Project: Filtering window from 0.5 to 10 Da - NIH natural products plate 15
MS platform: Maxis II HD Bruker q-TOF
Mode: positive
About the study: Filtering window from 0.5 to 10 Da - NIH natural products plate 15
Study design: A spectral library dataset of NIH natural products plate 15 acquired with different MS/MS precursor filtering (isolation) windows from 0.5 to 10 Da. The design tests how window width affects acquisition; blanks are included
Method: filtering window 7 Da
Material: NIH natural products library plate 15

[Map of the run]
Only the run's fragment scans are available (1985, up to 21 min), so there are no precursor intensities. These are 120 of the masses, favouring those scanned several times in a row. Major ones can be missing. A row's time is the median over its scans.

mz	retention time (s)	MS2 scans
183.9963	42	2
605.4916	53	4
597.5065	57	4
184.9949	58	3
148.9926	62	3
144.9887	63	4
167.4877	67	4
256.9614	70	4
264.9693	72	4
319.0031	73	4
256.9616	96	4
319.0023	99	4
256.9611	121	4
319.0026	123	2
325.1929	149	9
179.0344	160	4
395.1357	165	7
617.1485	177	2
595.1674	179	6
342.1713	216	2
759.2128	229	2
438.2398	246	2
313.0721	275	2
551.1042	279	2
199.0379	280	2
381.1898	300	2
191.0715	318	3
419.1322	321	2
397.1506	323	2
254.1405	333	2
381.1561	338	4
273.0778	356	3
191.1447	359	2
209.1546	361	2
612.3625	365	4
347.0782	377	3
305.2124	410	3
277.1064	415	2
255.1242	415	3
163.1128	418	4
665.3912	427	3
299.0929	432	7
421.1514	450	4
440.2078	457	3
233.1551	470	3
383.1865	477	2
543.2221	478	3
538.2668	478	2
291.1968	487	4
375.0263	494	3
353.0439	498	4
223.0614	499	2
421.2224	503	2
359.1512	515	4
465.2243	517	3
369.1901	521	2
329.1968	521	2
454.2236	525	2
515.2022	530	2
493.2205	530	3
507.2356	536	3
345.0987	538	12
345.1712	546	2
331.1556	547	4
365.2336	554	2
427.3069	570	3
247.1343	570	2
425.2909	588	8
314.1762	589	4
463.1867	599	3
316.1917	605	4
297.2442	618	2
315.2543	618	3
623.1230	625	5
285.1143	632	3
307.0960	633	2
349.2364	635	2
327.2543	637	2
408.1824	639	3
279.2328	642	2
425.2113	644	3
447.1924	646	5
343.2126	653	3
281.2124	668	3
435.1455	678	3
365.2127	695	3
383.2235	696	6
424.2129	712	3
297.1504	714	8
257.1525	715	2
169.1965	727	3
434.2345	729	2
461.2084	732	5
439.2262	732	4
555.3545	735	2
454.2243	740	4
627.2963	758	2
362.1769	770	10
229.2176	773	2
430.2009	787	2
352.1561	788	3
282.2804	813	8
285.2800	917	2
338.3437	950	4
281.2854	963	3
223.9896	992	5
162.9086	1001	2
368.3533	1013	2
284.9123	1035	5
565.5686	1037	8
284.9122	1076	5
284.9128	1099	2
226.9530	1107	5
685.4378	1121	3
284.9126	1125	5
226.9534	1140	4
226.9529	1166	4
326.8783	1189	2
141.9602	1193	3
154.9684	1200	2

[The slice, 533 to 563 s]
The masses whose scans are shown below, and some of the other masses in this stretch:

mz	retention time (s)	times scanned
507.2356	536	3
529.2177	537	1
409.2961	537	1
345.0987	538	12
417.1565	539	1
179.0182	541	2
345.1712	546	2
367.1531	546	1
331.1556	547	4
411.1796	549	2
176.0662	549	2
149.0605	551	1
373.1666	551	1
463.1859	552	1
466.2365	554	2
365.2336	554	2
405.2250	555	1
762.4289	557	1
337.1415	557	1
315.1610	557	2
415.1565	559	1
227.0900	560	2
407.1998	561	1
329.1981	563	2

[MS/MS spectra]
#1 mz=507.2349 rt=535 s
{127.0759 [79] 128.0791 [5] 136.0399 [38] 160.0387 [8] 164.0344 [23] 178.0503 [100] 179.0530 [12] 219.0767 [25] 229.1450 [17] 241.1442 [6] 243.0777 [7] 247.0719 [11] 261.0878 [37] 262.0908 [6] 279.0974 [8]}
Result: Fragment formulas: 178.0503 C9H8NO3+, 127.0759 C7H11O2+. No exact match. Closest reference: 2-ethyl-4-[(Z)-2-[(3-formamido-2-hydroxybenzoyl)amino]but-2-enoyl]oxy-3-(2-methylbutanoyloxy)pentanoic acid, CCC(=NC(=O)c1cccc(NC=O)c1O)C(=O)OC(C)C(OC(=O)C(C)CC)C(CC)C(=O)O ([M+H]+ 493.2181), shifted by +14.0157 (+CH2). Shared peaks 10, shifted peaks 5. Likely C25H34N2O9, observed as [M+H]+. Most simply one more CH2 (methylated form or homolog), position undetermined. Treat the relationship as a lead only.

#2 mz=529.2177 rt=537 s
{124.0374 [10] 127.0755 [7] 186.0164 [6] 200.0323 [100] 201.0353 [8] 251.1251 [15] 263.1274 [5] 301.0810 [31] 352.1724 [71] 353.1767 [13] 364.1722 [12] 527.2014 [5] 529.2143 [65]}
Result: Comes out with scan 1, and together they fit one molecule, C25H34N2O9, as [M+H]+ there and [M+Na]+ here. So this ion is probably C25H34N2NaO9+.

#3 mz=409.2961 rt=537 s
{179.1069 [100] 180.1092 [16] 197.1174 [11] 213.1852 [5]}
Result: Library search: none. No confident formula.

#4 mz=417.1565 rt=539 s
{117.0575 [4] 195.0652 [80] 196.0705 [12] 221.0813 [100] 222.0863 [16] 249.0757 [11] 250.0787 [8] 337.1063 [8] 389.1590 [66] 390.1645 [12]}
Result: Fragments: 389.1590 C21H25O7+, 221.0813 C12H13O4+, 195.0652 C10H11O4+. Tentative composition C22H25O8+.

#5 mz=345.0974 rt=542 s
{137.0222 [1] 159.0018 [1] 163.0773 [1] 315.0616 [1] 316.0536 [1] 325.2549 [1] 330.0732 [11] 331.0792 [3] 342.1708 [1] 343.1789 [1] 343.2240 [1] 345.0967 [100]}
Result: Likely formula C18H16O7 ([M+H]+, ion C18H17O7+). Likely class: Flavonoids. This scan alone may not settle the call.
Chance of each structure for C18H16O7 [M+H]+:
- Cirsilineol, COc1cc(-c2cc(=O)c3c(O)c(OC)c(OC)cc3o2)ccc1O 11%
- Eupatorin, COc1ccc(-c2cc(=O)c3c(O)c(OC)c(OC)cc3o2)cc1O 6%
- Pachypodol, COc1cc(O)c2c(=O)c(OC)c(-c3ccc(O)c(OC)c3)oc2c1 6%
- Ayanin, COc1cc(O)c2c(=O)c(OC)c(-c3ccc(OC)c(O)c3)oc2c1 5%
- santin, COc1ccc(-c2oc3cc(O)c(OC)c(O)c3c(=O)c2OC)cc1 3%
- none of these 69%

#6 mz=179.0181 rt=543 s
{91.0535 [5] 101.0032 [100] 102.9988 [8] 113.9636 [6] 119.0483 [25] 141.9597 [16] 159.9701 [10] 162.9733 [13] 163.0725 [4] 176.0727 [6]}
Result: Composition C4H12NaO2S2+; not identified further. This scan alone may not settle the call.

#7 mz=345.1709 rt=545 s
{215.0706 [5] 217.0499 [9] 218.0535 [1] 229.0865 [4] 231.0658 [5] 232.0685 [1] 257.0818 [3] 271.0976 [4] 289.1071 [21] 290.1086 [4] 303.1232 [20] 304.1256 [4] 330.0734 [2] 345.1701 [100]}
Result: Assigned ions: 303.1232 C17H19O5+, 289.1071 C16H17O5+, 231.0658 C13H11O4+, 229.0865 C14H13O3+, 217.0499 C12H9O4+, 215.0706 C13H11O3+. Likely formula C20H24O5 ([M+H]+, ion C20H25O5+). Likely class: Coumarins and derivatives.

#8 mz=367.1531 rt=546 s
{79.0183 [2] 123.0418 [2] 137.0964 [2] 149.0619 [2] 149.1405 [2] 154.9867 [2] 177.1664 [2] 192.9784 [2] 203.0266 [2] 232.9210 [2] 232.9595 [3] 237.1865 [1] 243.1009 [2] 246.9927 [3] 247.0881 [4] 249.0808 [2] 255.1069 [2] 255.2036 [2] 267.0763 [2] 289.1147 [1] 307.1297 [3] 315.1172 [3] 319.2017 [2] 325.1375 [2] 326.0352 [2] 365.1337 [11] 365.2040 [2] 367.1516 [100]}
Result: Comes out with scan 7, and the two masses fit one molecule, C20H24O5, as [M+H]+ there and [M+Na]+ here. That would make the ion C20H24NaO5+.

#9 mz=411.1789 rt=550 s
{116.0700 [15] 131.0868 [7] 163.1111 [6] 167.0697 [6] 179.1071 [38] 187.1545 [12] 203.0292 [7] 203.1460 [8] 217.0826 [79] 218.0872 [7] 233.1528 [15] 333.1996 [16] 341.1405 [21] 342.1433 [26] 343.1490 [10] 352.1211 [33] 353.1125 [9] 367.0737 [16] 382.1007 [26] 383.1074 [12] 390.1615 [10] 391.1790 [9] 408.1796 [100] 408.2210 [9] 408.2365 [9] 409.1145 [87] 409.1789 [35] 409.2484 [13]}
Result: Assigned ions: 341.1405 C20H21O5+, 179.1071 C11H15O2+, 131.0868 C10H11+. Tentative composition C22H28NaO6+. Much of the strong signal is not assigned to this ion.

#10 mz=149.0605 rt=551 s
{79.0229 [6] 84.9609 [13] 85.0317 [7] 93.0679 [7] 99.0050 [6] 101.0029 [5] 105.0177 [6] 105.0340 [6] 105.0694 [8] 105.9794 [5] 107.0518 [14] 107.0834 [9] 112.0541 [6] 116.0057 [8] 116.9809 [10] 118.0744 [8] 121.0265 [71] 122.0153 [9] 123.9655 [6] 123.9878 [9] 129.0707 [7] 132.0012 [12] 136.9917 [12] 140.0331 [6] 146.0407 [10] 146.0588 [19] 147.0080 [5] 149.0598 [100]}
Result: Composition C9H9O2+; not identified further. This scan alone may not settle the call. Much of the strong signal is not assigned to this ion.

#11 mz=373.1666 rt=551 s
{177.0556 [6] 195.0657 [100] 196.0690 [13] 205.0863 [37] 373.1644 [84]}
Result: Fragments: 205.0863 C12H13O3+, 195.0657 C10H11O4+, 177.0556 C10H9O3+. Likely formula C21H24O6 ([M+H]+, ion C21H25O6+). Likely class: Linear 1,3-diarylpropanoids.
Chance of each structure for C21H24O6 [M+H]+:
- CCOc1ccc(C=CC(=O)c2c(OC)cc(OC)cc2OC)cc1OC (in silico) 14%
- CCOc1cc(C=CC(=O)c2c(OC)cc(OC)cc2OC)ccc1OC (in silico) 3%
- none of these 83%

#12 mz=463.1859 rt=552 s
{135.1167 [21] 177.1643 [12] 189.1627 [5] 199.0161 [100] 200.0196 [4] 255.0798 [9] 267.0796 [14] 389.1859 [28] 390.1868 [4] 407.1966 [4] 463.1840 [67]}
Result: Tentative composition C23H33ClNaO6+. This ion alone may not settle the call.

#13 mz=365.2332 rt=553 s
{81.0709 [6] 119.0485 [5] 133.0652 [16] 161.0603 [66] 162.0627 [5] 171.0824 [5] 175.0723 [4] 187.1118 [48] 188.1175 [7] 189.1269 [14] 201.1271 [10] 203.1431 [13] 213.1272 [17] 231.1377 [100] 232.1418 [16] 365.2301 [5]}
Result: Fragment formulas: 231.1377 C15H19O2+, 203.1431 C14H19O+, 189.1269 C13H17O+, 187.1118 C13H15O+, 161.0603 C10H9O2+, 133.0652 C9H9O+. Composition C21H33O5+; not identified further. Likely class: Naphthofurans.

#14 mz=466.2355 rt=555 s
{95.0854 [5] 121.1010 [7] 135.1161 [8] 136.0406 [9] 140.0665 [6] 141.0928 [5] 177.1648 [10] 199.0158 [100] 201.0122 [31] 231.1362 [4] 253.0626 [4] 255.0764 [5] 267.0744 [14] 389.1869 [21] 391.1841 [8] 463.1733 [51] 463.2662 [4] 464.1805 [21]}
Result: Assigned ions: 389.1869 C23H30ClO3+, 199.0158 C9H8ClO3+. Tentative composition C25H37ClNO5+.
Chance of each structure for C25H33ClO5 [M+NH4]+:
- CC(=O)Oc1c(Cl)c(C)c(C=O)c(O)c1CC=C(C)CCC1(C)C(C)CCC(=O)C1C 40%
- none of these 60%

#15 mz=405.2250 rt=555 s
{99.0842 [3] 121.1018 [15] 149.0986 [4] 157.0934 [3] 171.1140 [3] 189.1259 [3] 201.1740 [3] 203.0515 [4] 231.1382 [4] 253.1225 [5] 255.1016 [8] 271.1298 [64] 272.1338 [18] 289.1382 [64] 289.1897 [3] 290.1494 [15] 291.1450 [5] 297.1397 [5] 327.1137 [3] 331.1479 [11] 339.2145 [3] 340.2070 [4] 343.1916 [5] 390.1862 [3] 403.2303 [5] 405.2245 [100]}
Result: Peaks explained: 339.2145 C17H32NaO5+, 271.1298 C15H20NaO3+, 231.1382 C15H19O2+, 189.1259 C11H18NaO+, 121.1018 C9H13+. Likely formula C21H34O6 ([M+Na]+, ion C21H34NaO6+).

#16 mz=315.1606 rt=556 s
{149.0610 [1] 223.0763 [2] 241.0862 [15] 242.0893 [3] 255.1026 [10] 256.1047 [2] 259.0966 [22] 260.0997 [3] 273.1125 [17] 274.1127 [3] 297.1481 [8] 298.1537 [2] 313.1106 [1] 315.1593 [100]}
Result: Fragments: 273.1125 C16H17O4+, 259.0966 C15H15O4+. [M+H]+, C19H22O4, C=CC(C)(C)c1cc2cc3c(cc2oc1=O)OC(C(C)(C)O)C3, 6-(1,1-dimethylallyl)-2-(1-hydroxy-1-methylethyl)-2,3-dihydro-7h-furo[3,2-g]chromen-7-one [level 2] Regioisomers cannot be ruled out by MS2. Belongs to Coumarins and derivatives.

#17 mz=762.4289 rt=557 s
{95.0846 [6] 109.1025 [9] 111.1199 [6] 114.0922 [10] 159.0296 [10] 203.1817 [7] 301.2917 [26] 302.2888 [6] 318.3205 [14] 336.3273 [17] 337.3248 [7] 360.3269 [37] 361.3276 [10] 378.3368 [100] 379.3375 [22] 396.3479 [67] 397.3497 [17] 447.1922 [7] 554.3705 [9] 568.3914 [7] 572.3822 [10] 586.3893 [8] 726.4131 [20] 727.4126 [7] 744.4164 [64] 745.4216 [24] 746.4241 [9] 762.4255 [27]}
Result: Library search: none. No confident formula. Losses from the precursor: H2O to 744.4164. Low-mass fragments fit 114.0922 C6H12NO+, 109.1025 C8H13+.

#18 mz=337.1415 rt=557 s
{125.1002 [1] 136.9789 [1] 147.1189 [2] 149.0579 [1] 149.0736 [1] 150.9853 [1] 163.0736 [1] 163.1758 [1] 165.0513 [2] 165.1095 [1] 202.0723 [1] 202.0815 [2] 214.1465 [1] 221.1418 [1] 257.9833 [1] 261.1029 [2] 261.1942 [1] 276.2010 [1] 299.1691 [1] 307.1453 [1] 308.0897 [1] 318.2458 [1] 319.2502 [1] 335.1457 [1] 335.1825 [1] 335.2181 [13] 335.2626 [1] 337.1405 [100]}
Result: Elutes with scan 16, and together they fit one molecule, C19H22O4, as [M+H]+ there and [M+Na]+ here. That would make the ion C19H22NaO4+.

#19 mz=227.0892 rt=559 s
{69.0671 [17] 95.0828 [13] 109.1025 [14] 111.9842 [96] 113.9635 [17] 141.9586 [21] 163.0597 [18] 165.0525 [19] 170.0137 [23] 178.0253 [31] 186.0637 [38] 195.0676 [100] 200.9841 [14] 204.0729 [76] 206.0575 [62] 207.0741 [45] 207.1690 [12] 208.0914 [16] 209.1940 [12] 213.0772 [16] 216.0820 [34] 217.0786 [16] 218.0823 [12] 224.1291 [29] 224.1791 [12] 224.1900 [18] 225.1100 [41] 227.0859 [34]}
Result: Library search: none. No confident formula.

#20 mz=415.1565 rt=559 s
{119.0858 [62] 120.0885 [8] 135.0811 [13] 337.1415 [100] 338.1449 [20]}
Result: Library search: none. No confident formula. Low-mass fragments fit 119.0858 C9H11+.

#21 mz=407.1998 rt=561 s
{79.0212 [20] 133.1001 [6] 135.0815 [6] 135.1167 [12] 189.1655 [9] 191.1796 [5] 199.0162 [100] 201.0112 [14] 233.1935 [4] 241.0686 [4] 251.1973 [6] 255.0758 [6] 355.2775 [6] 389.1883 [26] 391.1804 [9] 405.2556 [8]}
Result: Assigned ions: 389.1883 C23H30ClO3+, 201.0112 C12H6ClO+, 199.0162 C9H8ClO3+, 189.1655 C14H21+, 135.1167 C10H15+, 135.0815 C9H11O+. Likely formula C23H31ClO4 ([M+H]+, ion C23H32ClO4+).
Chance of each structure for C23H31ClO4 [M+H]+:
- C=C1CCC(O)C(C)(C)C1CCC(C)=CCc1c(O)c(Cl)c(C)c(C=O)c1O 8%
- Ilicicolin C, CC(=CCc1c(O)c(Cl)c(C)c(C=O)c1O)CCC1(C)C(C)CCC(=O)C1C 6%
- none of these 86%

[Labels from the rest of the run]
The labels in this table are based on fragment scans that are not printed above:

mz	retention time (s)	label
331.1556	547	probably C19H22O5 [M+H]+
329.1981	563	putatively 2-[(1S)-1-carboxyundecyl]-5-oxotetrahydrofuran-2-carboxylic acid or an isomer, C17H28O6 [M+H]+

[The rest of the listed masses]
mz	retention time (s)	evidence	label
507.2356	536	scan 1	probably C25H34N2O9 [M+H]+
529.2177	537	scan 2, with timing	probably [M+Na]+ of the molecule that gives 507.2356 (C25H34N2O9)
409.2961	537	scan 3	unknown
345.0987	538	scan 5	probably C18H16O7 [M+H]+
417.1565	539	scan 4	tentatively C22H25O8+
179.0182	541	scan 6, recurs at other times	probably C4H12NaO2S2+ (perhaps background, or a peak's tail)
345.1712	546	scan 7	probably C20H24O5 [M+H]+
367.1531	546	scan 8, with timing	probably [M+Na]+ of the molecule that gives 345.1712 (C20H24O5)
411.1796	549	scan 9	tentatively C22H28NaO6+ (the spectrum may be mixed)
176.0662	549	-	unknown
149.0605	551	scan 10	probably C9H9O2+ (the spectrum may be mixed)
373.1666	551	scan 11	probably C21H24O6 [M+H]+
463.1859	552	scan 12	tentatively C23H33ClNaO6+
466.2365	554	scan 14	tentatively C25H37ClNO5+
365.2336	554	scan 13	C21H33O5+
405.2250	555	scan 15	probably C21H34O6 [M+Na]+
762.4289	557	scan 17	unknown
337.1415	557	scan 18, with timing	probably [M+Na]+ of the molecule that gives 315.1610 (C19H22O4)
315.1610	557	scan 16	putatively 6-(1,1-dimethylallyl)-2-(1-hydroxy-1-methylethyl)-2,3-dihydro-7h-furo[3,2-g]chromen-7-one, C19H22O4 [M+H]+
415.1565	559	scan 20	unknown
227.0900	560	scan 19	unknown
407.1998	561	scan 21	probably C23H31ClO4 [M+H]+

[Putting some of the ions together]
- At 536 s, 2 masses probably come from one molecule, C25H34N2O9: 507.2356 [M+H]+ and 529.2177 [M+Na]+.
- At 546 s, 2 masses probably come from one molecule, C20H24O5: 345.1712 [M+H]+ and 367.1531 [M+Na]+.
- At 557 s, 2 masses probably come from one molecule, putatively 6-(1,1-dimethylallyl)-2-(1-hydroxy-1-methylethyl)-2,3-dihydro-7h-furo[3,2-g]chromen-7-one (C19H22O4): 315.1610 [M+H]+ and 337.1415 [M+Na]+.